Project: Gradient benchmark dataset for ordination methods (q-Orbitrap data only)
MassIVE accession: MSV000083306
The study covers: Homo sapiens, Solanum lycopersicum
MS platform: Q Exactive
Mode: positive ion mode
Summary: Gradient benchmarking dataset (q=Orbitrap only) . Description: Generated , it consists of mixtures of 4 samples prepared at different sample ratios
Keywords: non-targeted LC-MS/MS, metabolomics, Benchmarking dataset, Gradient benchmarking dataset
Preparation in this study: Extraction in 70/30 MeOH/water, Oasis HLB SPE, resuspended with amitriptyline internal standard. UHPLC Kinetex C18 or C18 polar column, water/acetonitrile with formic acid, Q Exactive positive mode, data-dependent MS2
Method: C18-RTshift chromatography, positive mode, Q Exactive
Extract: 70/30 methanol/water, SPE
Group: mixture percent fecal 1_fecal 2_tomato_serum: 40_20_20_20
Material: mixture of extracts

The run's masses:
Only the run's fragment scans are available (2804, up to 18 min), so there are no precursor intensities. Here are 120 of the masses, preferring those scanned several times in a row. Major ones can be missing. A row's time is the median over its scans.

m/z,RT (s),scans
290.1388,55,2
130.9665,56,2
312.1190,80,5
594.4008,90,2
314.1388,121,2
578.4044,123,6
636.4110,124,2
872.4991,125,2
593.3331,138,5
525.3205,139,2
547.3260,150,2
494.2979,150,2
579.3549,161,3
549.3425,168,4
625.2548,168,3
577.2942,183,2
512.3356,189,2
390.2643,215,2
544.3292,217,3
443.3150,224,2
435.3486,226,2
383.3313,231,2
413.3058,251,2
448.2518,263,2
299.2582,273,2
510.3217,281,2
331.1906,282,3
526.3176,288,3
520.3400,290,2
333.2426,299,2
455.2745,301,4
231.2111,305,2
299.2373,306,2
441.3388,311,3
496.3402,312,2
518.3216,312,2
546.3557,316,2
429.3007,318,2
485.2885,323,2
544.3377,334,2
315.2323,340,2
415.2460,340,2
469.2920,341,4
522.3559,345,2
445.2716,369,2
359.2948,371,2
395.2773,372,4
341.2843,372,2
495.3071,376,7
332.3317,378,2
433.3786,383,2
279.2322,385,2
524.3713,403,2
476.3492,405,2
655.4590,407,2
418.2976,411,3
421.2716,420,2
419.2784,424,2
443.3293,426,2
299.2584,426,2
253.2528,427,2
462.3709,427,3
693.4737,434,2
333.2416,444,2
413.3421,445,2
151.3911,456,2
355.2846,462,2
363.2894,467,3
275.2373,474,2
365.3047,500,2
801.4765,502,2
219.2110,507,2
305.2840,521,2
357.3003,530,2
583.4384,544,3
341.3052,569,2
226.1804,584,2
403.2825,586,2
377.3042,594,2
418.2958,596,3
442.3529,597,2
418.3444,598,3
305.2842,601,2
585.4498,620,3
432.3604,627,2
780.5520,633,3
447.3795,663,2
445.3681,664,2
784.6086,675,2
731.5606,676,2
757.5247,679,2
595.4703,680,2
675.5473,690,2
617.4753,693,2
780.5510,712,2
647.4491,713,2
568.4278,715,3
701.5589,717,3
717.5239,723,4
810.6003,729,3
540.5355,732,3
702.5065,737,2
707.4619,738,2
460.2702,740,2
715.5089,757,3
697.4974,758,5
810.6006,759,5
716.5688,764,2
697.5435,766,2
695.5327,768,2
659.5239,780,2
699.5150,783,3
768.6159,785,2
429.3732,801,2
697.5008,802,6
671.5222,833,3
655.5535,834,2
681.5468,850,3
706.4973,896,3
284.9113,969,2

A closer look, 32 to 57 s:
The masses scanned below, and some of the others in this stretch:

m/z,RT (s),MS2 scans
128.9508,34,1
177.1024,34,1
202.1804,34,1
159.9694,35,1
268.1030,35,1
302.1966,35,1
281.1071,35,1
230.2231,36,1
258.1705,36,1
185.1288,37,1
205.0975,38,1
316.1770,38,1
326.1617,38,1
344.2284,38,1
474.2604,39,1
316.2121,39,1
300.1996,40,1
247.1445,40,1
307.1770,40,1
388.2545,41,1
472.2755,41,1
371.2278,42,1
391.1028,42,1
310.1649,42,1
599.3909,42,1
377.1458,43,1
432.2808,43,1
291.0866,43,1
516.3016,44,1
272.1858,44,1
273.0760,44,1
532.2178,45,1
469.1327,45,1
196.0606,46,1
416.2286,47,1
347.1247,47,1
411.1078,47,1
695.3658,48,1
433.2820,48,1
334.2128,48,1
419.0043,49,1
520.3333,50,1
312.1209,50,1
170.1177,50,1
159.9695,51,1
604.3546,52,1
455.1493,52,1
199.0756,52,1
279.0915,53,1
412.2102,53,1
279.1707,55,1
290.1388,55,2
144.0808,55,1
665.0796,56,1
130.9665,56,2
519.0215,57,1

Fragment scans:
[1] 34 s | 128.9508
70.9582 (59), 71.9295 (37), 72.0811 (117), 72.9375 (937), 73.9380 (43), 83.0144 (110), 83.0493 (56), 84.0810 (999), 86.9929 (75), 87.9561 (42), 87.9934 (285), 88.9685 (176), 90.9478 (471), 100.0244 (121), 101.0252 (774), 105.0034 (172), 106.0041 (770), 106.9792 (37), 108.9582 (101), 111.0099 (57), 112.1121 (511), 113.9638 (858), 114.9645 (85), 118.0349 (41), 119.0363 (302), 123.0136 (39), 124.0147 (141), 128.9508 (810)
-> Reads as inorganic or metal-containing ion. This scan alone may not settle the call. Confidence 0.78.

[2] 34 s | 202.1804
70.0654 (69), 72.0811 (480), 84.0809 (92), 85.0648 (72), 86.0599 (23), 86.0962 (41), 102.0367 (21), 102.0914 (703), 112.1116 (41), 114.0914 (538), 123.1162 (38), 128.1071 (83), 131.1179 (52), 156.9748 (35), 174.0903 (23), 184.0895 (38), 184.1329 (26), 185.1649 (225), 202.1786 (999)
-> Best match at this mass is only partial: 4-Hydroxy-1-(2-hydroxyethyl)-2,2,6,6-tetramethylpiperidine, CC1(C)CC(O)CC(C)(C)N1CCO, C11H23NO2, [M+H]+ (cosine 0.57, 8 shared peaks). Ranked ion formulas (unconfirmed): C11H24NO2+, score 0.67. The first would be C11H23NO2 as [M+H]+. Assuming C11H24NO2+: assigned ions: 128.1071 C7H14NO+, 114.0914 C6H12NO+, 112.1116 C7H14N+, 102.0914 C5H12NO+, 86.0962 C5H12N+, 85.0648 C5H9O+, 84.0809 C5H10N+, 72.0811 C4H10N+, 70.0654 C4H8N+.

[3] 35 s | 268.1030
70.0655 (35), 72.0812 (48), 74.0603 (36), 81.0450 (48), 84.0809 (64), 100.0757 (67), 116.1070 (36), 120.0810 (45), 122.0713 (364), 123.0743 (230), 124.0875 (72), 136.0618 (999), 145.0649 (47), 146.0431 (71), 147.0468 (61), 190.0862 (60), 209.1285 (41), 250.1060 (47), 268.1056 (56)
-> Tentatively Adenosine, Nc1ncnc2c1ncn2C1OC(CO)C(O)C1O or a related isomer (C10H13N5O4, [M+H]+). Confidence 0.56.
Possible structures for C10H13N5O4 [M+H]+ (probability):
Adenosine, Nc1ncnc2c1ncn2C1OC(CO)C(O)C1O: 0.26
none of these: 0.74
Assigned peaks:
72.0812 C4H10N+
81.0450 C4H5N2+
84.0809 C5H10N+
100.0757 C5H10NO+
120.0810 C8H10N+
122.0713 C6H8N3+
124.0875 C6H10N3+
136.0618 C5H6N5+
268.1056 precursor

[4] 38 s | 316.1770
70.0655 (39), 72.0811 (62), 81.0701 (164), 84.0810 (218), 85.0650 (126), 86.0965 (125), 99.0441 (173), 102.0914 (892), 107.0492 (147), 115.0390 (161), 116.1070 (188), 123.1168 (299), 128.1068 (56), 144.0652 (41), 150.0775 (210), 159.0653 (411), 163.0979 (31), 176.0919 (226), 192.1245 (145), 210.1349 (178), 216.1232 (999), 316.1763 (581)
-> Fragments with one fitting formula: 159.0653 C7H11O4+, 150.0775 C6H8N5+, 128.1068 C7H14NO+, 116.1070 C6H14NO+, 115.0390 C5H7O3+, 107.0492 C7H7O+, 102.0914 C5H12NO+, 99.0441 C5H7O2+, 86.0965 C5H12N+, 85.0650 C5H9O+, 84.0810 C5H10N+, 81.0701 C6H9+, 72.0811 C4H10N+. Often a marker: 84.0810 (lysine or pipecolate immonium); isomers are possible.

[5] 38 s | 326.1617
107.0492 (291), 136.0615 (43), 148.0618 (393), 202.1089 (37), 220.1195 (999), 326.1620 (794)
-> Ion formula probably C17H20N5O2+. Confidence 0.67.
Possible structures for C17H19N5O2 [M+H]+ (probability):
4-[[[9-(oxan-2-yl)purin-6-yl]amino]methyl]phenol, Oc1ccc(CNc2ncnc3c2ncn3C2CCCCO2)cc1: 0.43
2-[[[9-(oxan-2-yl)purin-6-yl]amino]methyl]phenol, Oc1ccccc1CNc1ncnc2c1ncn2C1CCCCO1: 0.03
none of these: 0.54
Assigned peaks:
107.0492 C7H7O+
136.0615 C5H6N5+
148.0618 C6H6N5+
220.1195 C10H14N5O+
326.1620 precursor

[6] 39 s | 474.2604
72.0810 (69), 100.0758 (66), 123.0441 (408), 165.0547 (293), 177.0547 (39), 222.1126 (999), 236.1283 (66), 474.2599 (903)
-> Likely Di-dihydrocaffeoyl spermidine, O=C(CCc1ccc(O)c(O)c1)NCCCCNCCCNC(=O)CCc1ccc(O)c(O)c1 (C25H35N3O6, [M+H]+). Confidence 0.82. Likely class: Phenols.
Possible structures for C25H35N3O6 [M+H]+ (probability):
Di-dihydrocaffeoyl spermidine, O=C(CCc1ccc(O)c(O)c1)NCCCCNCCCNC(=O)CCc1ccc(O)c(O)c1: 0.82
NCCCCN(CCCNC(=O)CCc1ccc(O)c(O)c1)C(=O)CCc1ccc(O)c(O)c1: 0.06
NCCCNCCCCN(C(=O)CCc1ccc(O)c(O)c1)C(=O)CCc1ccc(O)c(O)c1: 0.03
NCCCN(CCCCNC(=O)CCc1ccc(O)c(O)c1)C(=O)CCc1ccc(O)c(O)c1: 0.03
none of these: 0.06
Assigned peaks:
72.0810 C4H10N+
100.0758 C5H10NO+
123.0441 C7H7O2+
165.0547 C9H9O3+
222.1126 C12H16NO3+
236.1283 C13H18NO3+
474.2599 precursor

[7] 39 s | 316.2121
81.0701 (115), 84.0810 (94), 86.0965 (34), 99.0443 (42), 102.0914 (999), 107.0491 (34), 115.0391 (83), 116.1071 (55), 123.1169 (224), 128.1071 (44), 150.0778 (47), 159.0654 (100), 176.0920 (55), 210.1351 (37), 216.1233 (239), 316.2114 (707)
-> Tentatively COC(=O)CCC(=O)OCCN1C(C)(C)CC(O)CC1(C)C or a related isomer (C16H29NO5, [M+H]+). Confidence 0.52.
Possible structures for C16H29NO5 [M+H]+ (probability):
COC(=O)CCC(=O)OCCN1C(C)(C)CC(O)CC1(C)C: 0.32
C=C(CC(=O)OC)OOCCN1C(C)(C)CC(O)CC1(C)C: 0.06
COC(=O)CCC(=O)OCCN1C(C)(C)CCC(O)C1(C)C: 0.05
COC(=O)CCC(=O)OC1CC(C)(C)N(CCO)C(C)(C)C1 (in silico): 0.03
none of these: 0.54
Assigned peaks:
81.0701 C6H9+
84.0810 C5H10N+
99.0443 C5H7O2+
102.0914 C5H12NO+
115.0391 C5H7O3+
116.1071 C6H14NO+
128.1071 C7H14NO+
159.0654 C7H11O4+
176.0920 C7H14NO4+
216.1233 C10H18NO4+
316.2114 precursor

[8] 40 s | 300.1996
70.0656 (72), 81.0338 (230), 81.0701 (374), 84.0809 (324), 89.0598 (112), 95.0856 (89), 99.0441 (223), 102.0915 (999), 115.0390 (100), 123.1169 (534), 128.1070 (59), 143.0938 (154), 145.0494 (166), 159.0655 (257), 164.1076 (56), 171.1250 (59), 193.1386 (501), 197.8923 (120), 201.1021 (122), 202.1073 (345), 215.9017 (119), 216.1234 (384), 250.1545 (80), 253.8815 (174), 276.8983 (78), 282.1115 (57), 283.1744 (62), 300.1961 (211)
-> Fragments with one fitting formula: 128.1070 C7H14NO+, 102.0915 C5H12NO+, 99.0441 C5H7O2+, 95.0856 C7H11+, 89.0598 C4H9O2+, 84.0809 C5H10N+, 81.0701 C6H9+, 81.0338 C5H5O+, 70.0656 C4H8N+. Often a marker: 84.0809 (lysine or pipecolate immonium); isomers are possible.

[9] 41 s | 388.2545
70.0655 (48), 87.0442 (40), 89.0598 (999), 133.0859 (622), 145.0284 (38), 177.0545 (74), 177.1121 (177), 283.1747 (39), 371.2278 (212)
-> Likely Octaethylene glycol, OCCOCCOCCOCCOCCOCCOCCOCCO (C16H34O9, [M+NH4]+). Confidence 0.90.
Possible structures for C16H34O9 [M+NH4]+ (probability):
Octaethylene glycol, OCCOCCOCCOCCOCCOCCOCCOCCO: 0.90
none of these: 0.10
Assigned peaks:
87.0442 C4H7O2+
89.0598 C4H9O2+
177.0545 C10H9O3+
177.1121 C8H17O4+
371.2278 C16H35O9+ (loss of NH3)

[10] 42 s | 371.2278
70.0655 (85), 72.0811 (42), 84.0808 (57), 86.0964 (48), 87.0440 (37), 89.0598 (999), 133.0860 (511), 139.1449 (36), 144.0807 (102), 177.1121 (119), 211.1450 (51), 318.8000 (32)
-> Elutes with scan 9, and the two masses fit one molecule, C16H34O9, as [M+NH4]+ there and [M+H]+ here. The ion is then C16H35O9+.
Assigned peaks:
89.0598 C4H9O2+
177.1121 C8H17O4+

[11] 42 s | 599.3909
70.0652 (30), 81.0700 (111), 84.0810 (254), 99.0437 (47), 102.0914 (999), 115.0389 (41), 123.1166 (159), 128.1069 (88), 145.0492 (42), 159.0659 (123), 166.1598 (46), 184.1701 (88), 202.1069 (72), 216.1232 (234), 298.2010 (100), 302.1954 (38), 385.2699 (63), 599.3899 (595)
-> Ranked ion formulas (unconfirmed): C31H55N2O9+, score 0.57. Assuming C31H55N2O9+: assigned ions: 385.2699 C20H37N2O5+, 298.2010 C16H28NO4+, 216.1232 C10H18NO4+, 202.1069 C9H16NO4+, 184.1701 C11H22NO+, 166.1598 C11H20N+, 159.0659 C7H11O4+, 145.0492 C6H9O4+, 128.1069 C7H14NO+, 115.0389 C5H7O3+, 102.0914 C5H12NO+, 99.0437 C5H7O2+, 84.0810 C5H10N+, 81.0700 C6H9+.

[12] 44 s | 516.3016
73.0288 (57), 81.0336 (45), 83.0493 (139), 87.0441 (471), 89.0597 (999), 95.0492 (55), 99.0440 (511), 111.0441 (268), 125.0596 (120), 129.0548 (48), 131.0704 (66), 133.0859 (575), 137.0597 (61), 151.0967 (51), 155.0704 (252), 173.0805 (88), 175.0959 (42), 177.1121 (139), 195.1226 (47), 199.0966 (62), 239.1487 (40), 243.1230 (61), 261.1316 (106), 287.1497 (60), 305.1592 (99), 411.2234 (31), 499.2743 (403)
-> Ion formula probably C22H46NO12+. Confidence 0.69.
Possible structures for C22H42O12 [M+NH4]+ (probability):
OCCOCCOCCOCCOC1COC2C(OCCOCCOCCOCCO)COC12: 0.28
O=C(CCCCC(=O)OCCOCCOCCOCCO)OCCOCCOCCOCCO: 0.06
OCCOCCOCCOCCOCCOC1COC2C(OCCOCCOCCO)COC12 (in silico): 0.03
none of these: 0.63
Assigned peaks:
73.0288 C3H5O2+
81.0336 C5H5O+
83.0493 C5H7O+
87.0441 C4H7O2+
89.0597 C4H9O2+
95.0492 C6H7O+
99.0440 C5H7O2+
111.0441 C6H7O2+
125.0596 C7H9O2+
129.0548 C6H9O3+
131.0704 C6H11O3+
137.0597 C8H9O2+
151.0967 C6H15O4+
155.0704 C8H11O3+
173.0805 C8H13O4+
175.0959 C8H15O4+
177.1121 C8H17O4+
195.1226 C8H19O5+
199.0966 C10H15O4+
243.1230 C12H19O5+
499.2743 C22H43O12+ (loss of NH3)

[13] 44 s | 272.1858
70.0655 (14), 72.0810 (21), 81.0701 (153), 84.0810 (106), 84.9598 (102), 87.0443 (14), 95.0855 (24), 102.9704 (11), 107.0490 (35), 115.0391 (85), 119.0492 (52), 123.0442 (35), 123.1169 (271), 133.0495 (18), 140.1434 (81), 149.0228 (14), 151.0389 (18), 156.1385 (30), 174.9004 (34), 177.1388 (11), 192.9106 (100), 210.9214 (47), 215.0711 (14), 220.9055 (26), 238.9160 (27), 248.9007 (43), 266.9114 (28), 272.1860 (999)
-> C14H26NO4+; most likely C14H25NO4 as [M+H]+. No structure assigned. Confidence 0.81.
Assigned peaks:
70.0655 C4H8N+
72.0810 C4H10N+
81.0701 C6H9+
84.0810 C5H10N+
87.0443 C4H7O2+
95.0855 C7H11+
107.0490 C7H7O+
115.0391 C5H7O3+
119.0492 C8H7O+
123.0442 C7H7O2+
133.0495 C5H9O4+
140.1434 C9H18N+
156.1385 C9H18NO+
272.1860 precursor

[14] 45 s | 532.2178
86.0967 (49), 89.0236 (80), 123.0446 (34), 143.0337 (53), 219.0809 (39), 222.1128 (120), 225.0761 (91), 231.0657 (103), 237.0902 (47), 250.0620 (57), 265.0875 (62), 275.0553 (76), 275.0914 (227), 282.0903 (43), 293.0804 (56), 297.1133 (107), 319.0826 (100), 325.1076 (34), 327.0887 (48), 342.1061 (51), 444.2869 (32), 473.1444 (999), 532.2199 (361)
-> Mass differences fit C3H9N to 473.1444. Fragments with one fitting formula: 143.0337 C6H7O4+, 89.0236 C3H5O3+.

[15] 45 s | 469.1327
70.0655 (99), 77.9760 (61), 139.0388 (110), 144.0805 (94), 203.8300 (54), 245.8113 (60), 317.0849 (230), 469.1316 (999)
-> Fragments with one fitting formula: 144.0805 C10H10N+, 139.0388 C7H7O3+, 70.0655 C4H8N+. Often a marker: 70.0655 (proline immonium); isomers are possible.

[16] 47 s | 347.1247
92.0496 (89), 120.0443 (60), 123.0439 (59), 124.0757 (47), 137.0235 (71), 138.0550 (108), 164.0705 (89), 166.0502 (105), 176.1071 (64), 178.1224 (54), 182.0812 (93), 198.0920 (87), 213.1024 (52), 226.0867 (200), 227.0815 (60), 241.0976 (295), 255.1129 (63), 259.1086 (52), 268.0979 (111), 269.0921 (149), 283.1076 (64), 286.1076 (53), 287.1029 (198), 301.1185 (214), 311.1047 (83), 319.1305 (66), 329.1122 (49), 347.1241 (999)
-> C17H19N2O6+; most likely C17H18N2O6 as [M+H]+. No structure assigned. Confidence 0.79.
Assigned peaks:
92.0496 C6H6N+
120.0443 C7H6NO+
123.0439 C7H7O2+
124.0757 C7H10NO+
137.0235 C7H5O3+
138.0550 C7H8NO2+
164.0705 C9H10NO2+
166.0502 C8H8NO3+
176.1071 C11H14NO+
178.1224 C11H16NO+
182.0812 C9H12NO3+
198.0920 C13H12NO+
213.1024 C13H13N2O+
226.0867 C14H12NO2+
227.0815 C13H11N2O2+
241.0976 C14H13N2O2+
255.1129 C15H15N2O2+ (loss of C2H4O4)
259.1086 C14H15N2O3+ (loss of C3H4O3)
268.0979 C16H14NO3+ (loss of CH5NO3)
269.0921 C15H13N2O3+ (loss of C2H6O3)
283.1076 C16H15N2O3+ (loss of CH2O2 + H2O)
286.1076 C16H16NO4+ (loss of CH3NO2)
287.1029 C15H15N2O4+ (loss of C2H4O2)
301.1185 C16H17N2O4+ (loss of CH2O2)
347.1241 precursor

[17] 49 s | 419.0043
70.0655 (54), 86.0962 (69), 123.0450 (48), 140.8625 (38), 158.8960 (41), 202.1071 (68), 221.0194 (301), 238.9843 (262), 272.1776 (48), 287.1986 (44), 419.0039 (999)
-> Fragments with one fitting formula: 86.0962 C5H12N+, 70.0655 C4H8N+. Often a marker: 86.0962 (leucine or isoleucine immonium), 70.0655 (proline immonium); isomers are possible.

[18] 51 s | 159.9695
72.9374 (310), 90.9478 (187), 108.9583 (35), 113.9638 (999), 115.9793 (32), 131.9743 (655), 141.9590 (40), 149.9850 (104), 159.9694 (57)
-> Reads as inorganic or metal-containing ion. Confidence 0.80.

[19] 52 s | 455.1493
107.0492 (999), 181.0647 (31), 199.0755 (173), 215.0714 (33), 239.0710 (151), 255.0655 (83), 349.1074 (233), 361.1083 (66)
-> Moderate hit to epsilon-viniferin, c1c(O)cc(C=Cc2ccc(O)cc2)c2c1OC(c1ccc(O)cc1)C2c1cc(O)cc(O)c1; C28H22O6 as [M+H]+. The formula is firmer than the structure. Ambiguous: Pallidol (Oc1ccc(C2c3c(O)cc(O)cc3C3C(c4ccc(O)cc4)c4c(O)cc(O)cc4C23)cc1) fits too.
Assigned peaks:
107.0492 C7H7O+
199.0755 C13H11O2+
239.0710 C15H11O3+
255.0655 C15H11O4+
349.1074 C21H17O5+
361.1083 C22H17O5+ (loss of C6H6O)

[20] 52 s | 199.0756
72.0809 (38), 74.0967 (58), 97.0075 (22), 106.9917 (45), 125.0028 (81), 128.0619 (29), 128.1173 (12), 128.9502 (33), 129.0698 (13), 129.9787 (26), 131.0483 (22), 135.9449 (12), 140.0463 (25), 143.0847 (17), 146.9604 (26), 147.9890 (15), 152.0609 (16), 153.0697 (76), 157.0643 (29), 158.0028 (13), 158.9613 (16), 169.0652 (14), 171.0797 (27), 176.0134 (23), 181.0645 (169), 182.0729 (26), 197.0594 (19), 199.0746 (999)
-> Ion formula probably C13H11O2+.

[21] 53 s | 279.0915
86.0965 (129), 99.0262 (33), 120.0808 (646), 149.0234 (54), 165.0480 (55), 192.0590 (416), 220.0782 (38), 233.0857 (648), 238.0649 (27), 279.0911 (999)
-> C12H15N4O2S+; most likely C12H14N4O2S as [M+H]+. No structure assigned. Confidence 0.90.
Assigned peaks:
99.0262 C5H7S+
120.0808 C8H10N+
165.0480 C8H9N2S+
192.0590 C9H10N3S+ (loss of C3H5NO2)
233.0857 C11H13N4S+ (loss of CH2O2)
238.0649 C10H12N3O2S+ (loss of C2H3N)
279.0911 precursor

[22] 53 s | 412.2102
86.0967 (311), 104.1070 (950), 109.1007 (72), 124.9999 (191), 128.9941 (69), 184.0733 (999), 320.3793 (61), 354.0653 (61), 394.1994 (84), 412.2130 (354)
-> Tentatively the lipid LPC 9:1;O (C17H34NO8P, [M+H]+). Confidence 0.75.
Assigned peaks:
86.0967 C5H12N+
104.1070 C5H14NO+
109.1007 C8H13+
124.9999 C2H6O4P+
128.9941 CH6O5P+
184.0733 C5H15NO4P+
394.1994 C17H33NO7P+ (loss of H2O)
412.2130 precursor

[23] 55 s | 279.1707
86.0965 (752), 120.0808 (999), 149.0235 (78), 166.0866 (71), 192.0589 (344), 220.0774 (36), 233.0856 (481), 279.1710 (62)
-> C15H23N2O3+; most likely C15H22N2O3 as [M+H]+. No structure assigned. Confidence 0.96.
Assigned peaks:
86.0965 C5H12N+
120.0808 C8H10N+
149.0235 C8H5O3+
166.0866 C9H12NO2+
279.1710 precursor

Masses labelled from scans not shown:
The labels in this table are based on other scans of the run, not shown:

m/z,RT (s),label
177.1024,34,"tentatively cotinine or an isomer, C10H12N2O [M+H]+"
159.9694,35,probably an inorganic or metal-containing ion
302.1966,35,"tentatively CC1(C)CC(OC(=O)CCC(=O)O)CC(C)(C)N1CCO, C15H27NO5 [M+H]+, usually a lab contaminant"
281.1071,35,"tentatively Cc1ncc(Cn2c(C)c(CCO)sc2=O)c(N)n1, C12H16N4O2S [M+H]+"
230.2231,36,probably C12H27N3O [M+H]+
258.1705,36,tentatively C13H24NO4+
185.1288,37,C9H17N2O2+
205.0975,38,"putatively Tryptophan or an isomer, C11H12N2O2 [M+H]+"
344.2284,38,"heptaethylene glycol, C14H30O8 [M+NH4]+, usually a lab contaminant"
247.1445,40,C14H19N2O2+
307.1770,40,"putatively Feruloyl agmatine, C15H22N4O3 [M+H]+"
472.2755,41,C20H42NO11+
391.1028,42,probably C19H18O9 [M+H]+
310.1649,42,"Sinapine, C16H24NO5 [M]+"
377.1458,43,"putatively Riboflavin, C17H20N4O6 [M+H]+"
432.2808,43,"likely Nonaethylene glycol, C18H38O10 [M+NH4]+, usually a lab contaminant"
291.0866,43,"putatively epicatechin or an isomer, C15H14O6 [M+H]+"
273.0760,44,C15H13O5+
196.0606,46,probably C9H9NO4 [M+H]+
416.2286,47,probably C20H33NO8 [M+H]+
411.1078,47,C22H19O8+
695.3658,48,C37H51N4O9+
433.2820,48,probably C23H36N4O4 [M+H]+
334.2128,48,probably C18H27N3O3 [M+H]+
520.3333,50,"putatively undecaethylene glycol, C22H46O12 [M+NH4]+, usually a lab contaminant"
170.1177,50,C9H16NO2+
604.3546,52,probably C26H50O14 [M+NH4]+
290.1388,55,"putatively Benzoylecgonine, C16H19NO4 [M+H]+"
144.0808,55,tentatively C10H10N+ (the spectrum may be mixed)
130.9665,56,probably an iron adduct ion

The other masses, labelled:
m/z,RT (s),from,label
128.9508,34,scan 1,probably an inorganic or metal-containing ion
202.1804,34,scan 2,unlabelled
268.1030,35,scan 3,"tentatively Adenosine or an isomer, C10H13N5O4 [M+H]+"
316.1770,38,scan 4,unlabelled
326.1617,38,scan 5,tentatively C17H20N5O2+
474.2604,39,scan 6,"likely Di-dihydrocaffeoyl spermidine, C25H35N3O6 [M+H]+"
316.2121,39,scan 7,"tentatively COC(=O)CCC(=O)OCCN1C(C)(C)CC(O)CC1(C)C or an isomer, C16H29NO5 [M+H]+, usually a lab contaminant"
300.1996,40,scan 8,unlabelled
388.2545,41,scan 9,"likely Octaethylene glycol, C16H34O9 [M+NH4]+, usually a lab contaminant"
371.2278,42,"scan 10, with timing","probably [M+H]+ of the molecule that gives 388.2545 (likely Octaethylene glycol), usually a lab contaminant"
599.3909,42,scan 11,unlabelled
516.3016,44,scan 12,tentatively C22H46NO12+
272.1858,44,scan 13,probably C14H25NO4 [M+H]+
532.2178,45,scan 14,unlabelled
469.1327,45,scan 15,unlabelled
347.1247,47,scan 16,probably C17H18N2O6 [M+H]+
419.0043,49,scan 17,unlabelled
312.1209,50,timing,probably [M+Na]+ of the molecule that gives 290.1388 (putatively Benzoylecgonine)
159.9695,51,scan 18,probably an inorganic or metal-containing ion
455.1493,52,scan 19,"tentatively epsilon-viniferin or an isomer, C28H22O6 [M+H]+"
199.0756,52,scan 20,tentatively C13H11O2+
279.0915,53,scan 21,probably C12H14N4O2S [M+H]+
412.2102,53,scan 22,"tentatively LPC 9:1;O, C17H34NO8P [M+H]+"
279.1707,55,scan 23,probably C15H22N2O3 [M+H]+
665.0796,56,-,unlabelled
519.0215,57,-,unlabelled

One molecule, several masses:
- At 41 s, 2 masses probably come from one molecule, likely Octaethylene glycol (C16H34O9), usually a lab contaminant: 388.2545 [M+NH4]+ and 371.2278 [M+H]+.
- At 55 s, 2 masses probably come from one molecule, putatively Benzoylecgonine (C16H19NO4): 290.1388 [M+H]+ and 312.1209 [M+Na]+.